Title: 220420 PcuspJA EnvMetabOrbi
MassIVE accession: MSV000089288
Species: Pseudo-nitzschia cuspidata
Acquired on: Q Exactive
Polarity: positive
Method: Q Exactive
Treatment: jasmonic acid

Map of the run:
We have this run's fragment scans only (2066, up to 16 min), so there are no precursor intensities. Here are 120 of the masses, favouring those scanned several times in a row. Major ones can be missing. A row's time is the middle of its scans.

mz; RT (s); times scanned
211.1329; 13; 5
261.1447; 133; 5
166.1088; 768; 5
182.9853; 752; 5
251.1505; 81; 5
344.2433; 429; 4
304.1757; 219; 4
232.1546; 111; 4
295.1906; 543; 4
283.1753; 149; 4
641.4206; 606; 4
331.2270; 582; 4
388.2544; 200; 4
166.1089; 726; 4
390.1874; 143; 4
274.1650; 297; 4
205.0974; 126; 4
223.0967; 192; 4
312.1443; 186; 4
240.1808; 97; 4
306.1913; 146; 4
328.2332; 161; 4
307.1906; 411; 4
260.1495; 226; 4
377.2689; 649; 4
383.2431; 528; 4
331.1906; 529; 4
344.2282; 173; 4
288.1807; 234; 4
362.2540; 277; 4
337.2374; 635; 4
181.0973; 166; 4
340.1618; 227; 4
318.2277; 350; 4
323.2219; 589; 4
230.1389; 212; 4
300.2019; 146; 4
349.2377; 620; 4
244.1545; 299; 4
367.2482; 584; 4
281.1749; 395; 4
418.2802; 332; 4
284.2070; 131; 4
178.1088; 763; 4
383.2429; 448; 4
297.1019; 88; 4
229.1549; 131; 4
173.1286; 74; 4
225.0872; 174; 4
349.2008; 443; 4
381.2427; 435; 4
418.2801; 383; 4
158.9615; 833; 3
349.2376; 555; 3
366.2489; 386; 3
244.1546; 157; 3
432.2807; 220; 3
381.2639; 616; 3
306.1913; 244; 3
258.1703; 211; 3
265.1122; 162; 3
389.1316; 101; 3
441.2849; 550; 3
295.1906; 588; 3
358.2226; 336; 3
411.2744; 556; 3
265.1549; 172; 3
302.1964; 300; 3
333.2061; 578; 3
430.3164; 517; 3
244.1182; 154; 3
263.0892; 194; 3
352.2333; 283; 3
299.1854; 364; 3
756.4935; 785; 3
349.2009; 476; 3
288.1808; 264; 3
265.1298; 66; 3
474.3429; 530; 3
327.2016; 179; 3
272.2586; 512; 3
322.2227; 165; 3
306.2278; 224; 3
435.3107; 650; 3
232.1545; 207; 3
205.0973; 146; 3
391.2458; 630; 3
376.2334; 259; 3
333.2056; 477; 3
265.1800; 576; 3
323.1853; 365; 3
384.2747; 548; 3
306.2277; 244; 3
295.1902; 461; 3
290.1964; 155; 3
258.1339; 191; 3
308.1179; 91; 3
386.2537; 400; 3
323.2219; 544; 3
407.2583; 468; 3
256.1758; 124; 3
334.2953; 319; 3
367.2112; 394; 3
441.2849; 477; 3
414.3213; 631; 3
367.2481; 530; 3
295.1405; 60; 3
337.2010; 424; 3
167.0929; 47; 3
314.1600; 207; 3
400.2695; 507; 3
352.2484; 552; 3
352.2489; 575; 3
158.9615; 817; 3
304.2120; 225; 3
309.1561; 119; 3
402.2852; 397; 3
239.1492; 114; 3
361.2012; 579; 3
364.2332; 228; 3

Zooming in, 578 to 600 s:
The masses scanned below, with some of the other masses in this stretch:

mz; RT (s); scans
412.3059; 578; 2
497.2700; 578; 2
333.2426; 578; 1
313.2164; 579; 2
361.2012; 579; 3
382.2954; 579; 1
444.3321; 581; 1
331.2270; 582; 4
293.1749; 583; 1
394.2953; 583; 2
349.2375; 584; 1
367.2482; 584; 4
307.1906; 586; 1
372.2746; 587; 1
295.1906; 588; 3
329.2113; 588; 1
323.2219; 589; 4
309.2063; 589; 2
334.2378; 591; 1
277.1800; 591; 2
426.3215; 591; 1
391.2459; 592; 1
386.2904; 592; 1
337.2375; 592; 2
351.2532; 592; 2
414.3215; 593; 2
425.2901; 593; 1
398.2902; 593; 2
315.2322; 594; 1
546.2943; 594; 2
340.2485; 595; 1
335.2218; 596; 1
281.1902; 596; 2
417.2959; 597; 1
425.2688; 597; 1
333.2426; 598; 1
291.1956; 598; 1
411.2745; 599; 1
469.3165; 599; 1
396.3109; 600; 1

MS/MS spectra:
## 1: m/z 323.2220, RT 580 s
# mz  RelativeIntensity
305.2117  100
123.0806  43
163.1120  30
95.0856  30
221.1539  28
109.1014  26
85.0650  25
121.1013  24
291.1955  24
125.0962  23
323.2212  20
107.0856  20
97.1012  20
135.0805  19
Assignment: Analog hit: FA 18:2;O3 | [M+H-2H2O]+ | delta +30.0106 | +CH2O. Ion formula C19H31O4+. Treat the relationship as a lead only.

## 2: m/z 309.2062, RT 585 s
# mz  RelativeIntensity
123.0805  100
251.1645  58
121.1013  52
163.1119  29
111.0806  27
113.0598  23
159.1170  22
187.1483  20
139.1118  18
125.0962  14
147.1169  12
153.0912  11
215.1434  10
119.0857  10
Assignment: Ion formula C18H29O4+; adduct and structure open.

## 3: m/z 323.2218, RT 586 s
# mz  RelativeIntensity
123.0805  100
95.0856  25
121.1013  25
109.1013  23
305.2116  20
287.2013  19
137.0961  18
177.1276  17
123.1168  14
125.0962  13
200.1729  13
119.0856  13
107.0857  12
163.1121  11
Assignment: Ion formula C19H31O4+; adduct and structure open.

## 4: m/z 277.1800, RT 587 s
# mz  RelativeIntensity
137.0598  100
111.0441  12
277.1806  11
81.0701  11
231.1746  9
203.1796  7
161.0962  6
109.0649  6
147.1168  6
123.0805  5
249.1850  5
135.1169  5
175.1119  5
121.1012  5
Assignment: Ion formula C17H25O3+; adduct and structure open.

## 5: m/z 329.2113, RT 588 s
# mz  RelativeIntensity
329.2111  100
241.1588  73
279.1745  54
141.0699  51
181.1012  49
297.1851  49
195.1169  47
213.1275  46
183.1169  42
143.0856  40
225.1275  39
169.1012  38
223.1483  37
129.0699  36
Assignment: Ion formula C21H29O3+; adduct and structure open.

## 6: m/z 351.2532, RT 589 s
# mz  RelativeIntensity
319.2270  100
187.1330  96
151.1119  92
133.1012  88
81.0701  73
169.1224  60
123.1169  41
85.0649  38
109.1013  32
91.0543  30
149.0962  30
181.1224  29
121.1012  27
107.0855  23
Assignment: Ion formula C21H35O4+; adduct and structure open.

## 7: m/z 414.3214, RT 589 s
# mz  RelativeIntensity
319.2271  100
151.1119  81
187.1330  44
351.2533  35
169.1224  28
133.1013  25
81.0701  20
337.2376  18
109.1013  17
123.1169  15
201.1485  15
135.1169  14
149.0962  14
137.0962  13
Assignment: Tentative composition C23H44NO5+.

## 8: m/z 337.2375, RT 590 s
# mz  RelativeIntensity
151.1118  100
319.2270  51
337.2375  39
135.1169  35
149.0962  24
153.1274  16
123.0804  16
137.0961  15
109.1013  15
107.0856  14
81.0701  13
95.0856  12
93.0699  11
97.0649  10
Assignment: Ion formula C20H33O4+; adduct and structure open.

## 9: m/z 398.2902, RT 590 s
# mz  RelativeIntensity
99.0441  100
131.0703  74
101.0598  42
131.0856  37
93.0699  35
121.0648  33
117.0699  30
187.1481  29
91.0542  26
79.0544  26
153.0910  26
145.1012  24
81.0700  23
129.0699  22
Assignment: Ion formula C22H40NO5+; adduct and structure open. Likely class: Fatty Acyls.

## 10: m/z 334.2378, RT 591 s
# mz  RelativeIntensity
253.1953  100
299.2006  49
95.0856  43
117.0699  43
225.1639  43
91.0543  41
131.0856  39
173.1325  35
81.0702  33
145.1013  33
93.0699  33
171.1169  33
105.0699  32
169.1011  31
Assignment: Ion formula C20H32NO3+; adduct and structure open.

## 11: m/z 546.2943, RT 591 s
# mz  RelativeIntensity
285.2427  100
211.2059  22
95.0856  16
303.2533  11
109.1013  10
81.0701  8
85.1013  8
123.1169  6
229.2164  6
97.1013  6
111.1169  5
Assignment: Tentatively the lipid SQMG 14:0 (C23H44O11S, [M+NH4]+).

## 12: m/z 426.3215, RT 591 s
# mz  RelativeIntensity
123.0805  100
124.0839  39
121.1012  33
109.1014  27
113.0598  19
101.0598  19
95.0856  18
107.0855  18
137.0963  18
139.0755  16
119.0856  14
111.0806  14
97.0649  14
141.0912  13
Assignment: C24H44NO5+; most likely C24H40O5 as [M+NH4]+. No structure assigned.

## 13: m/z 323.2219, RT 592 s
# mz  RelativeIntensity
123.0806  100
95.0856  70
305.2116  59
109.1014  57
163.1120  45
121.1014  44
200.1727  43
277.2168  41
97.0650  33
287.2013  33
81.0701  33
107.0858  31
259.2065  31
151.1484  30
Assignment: Ion formula C19H31O4+; adduct and structure open.

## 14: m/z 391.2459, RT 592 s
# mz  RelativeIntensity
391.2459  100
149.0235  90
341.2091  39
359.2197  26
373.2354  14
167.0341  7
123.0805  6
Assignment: C21H36NaO5+; most likely C21H36O5 as [M+Na]+. No structure assigned.

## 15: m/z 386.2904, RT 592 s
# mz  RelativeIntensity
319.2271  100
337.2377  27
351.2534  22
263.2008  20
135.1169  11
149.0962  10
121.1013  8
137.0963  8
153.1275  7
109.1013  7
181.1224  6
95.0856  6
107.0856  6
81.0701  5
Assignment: Elutes with scan 14, and together they fit one molecule, C21H36O5, as [M+Na]+ there and [M+NH4]+ here. So this ion is probably C21H40NO5+.

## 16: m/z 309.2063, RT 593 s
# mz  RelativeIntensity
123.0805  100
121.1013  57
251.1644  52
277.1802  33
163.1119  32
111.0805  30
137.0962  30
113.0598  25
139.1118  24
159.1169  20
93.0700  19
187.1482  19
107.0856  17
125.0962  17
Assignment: Ion formula C18H29O4+; adduct and structure open.

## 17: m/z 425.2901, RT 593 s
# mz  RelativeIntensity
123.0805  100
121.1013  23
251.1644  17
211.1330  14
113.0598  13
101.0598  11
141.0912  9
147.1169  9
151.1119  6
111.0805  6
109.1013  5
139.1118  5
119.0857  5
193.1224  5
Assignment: Ion formula C24H41O6+; adduct and structure open.

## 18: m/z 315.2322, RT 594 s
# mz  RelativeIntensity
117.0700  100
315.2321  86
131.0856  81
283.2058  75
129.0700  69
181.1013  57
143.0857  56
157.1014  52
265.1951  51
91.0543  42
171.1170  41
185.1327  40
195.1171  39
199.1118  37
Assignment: Tentatively the lipid FA 20:5;O methyl ester (C21H32O3, [M+H-H2O]+).

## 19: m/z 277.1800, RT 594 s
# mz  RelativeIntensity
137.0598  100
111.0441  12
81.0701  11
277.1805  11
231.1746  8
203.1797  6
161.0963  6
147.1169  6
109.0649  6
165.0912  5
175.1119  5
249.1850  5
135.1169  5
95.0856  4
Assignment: Ion formula C17H25O3+; adduct and structure open.

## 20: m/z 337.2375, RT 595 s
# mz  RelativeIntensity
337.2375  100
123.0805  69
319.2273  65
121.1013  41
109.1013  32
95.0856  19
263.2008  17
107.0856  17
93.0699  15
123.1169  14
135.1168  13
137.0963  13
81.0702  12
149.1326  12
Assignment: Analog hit: FA 18:2;O3 | [M+H-2H2O]+ | delta +44.0262 | +C2H4O. Ion formula C20H33O4+. The link is tentative.

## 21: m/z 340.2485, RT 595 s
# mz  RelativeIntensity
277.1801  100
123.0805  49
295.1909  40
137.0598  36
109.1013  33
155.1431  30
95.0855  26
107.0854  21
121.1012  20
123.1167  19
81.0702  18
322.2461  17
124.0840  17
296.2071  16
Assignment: C19H34NO4+; most likely C19H30O4 as [M+NH4]+. No structure assigned.
Possible structures for C19H30O4 [M+NH4]+ (probability):
8-Gingerol, CCCCCCCC(O)CC(=O)CCc1ccc(O)c(OC)c1: 0.16
CCCCCCCCCC(=O)C(O)Cc1ccc(O)c(OC)c1: 0.04
not listed: 0.80

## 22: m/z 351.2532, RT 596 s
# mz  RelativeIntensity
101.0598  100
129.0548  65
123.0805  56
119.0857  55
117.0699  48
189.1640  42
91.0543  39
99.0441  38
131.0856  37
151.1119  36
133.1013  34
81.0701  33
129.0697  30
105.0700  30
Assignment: Ion formula C21H35O4+; adduct and structure open.

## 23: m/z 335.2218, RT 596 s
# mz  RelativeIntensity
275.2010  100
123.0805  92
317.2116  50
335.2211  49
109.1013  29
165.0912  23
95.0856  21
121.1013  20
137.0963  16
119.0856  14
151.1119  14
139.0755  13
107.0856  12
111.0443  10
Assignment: Ion formula C20H31O4+; adduct and structure open.

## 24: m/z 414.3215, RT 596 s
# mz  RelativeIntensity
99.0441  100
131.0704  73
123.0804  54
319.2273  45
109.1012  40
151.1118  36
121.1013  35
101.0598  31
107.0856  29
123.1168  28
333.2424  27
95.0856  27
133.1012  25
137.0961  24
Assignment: Ion formula C23H44NO5+; adduct and structure open.

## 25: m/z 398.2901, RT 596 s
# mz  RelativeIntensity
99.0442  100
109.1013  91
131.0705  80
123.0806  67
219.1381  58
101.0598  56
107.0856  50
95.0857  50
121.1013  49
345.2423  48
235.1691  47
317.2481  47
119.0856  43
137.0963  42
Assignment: C22H40NO5+; most likely C22H36O5 as [M+NH4]+. No structure assigned.

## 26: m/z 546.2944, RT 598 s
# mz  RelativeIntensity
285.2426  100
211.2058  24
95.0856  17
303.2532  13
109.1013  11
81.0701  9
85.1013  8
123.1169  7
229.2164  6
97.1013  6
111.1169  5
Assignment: Tentatively the lipid SQMG 14:0 (C23H44O11S, [M+NH4]+).

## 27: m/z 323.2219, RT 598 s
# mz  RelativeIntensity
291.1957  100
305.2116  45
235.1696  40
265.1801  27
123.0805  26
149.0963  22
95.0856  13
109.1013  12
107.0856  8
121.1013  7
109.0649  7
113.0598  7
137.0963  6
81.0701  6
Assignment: Ion formula C19H31O4+; adduct and structure open.

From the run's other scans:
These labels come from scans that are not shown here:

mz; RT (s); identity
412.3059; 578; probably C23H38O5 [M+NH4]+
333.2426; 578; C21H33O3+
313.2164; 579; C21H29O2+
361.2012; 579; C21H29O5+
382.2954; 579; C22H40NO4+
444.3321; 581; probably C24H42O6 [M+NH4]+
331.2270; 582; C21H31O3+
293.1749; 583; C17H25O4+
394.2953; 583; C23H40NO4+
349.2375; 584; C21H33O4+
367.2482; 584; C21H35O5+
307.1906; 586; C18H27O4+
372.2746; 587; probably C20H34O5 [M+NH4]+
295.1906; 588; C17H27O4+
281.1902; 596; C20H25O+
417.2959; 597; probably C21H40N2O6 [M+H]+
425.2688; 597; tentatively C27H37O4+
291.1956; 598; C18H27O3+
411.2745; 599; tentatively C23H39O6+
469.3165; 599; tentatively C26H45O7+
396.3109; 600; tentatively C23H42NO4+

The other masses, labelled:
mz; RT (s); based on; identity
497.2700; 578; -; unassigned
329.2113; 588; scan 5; C21H29O3+
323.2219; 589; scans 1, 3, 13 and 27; C19H31O4+
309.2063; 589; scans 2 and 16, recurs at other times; C18H29O4+ (perhaps background, or a peak's tail)
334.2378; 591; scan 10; C20H32NO3+
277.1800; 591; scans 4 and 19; C17H25O3+
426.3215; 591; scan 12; probably C24H40O5 [M+NH4]+
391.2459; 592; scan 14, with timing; probably [M+Na]+ of the molecule that gives 386.2904 (C21H36O5)
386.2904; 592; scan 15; probably C21H36O5 [M+NH4]+
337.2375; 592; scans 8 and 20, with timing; probably [M+H-H2O]+ of the molecule that gives 372.2746 (C20H34O5)
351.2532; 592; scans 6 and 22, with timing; probably [M+H-H2O]+ of the molecule that gives 386.2904 (C21H36O5)
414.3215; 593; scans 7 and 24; tentatively C23H44NO5+
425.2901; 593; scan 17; C24H41O6+
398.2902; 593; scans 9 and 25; probably C22H36O5 [M+NH4]+
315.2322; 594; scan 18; tentatively FA 20:5;O methyl ester, C21H32O3 [M+H-H2O]+
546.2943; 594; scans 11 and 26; tentatively SQMG 14:0, C23H44O11S [M+NH4]+
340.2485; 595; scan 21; probably C19H30O4 [M+NH4]+
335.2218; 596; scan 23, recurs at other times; C20H31O4+ (perhaps background, or a peak's tail)
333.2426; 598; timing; probably [M+H]+ of the molecule that gives 315.2322 (tentatively FA 20:5;O methyl ester)

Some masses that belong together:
- At 587 s, 2 masses probably come from one molecule, C20H34O5: 372.2746 [M+NH4]+ and 337.2375 [M+H-H2O]+.
- At 592 s, 3 masses probably come from one molecule, C21H36O5: 386.2904 [M+NH4]+, 391.2459 [M+Na]+ and 351.2532 [M+H-H2O]+.
- At 594 s, 2 masses probably come from one molecule, tentatively FA 20:5;O methyl ester (C21H32O3): 315.2322 [M+H-H2O]+ and 333.2426 [M+H]+.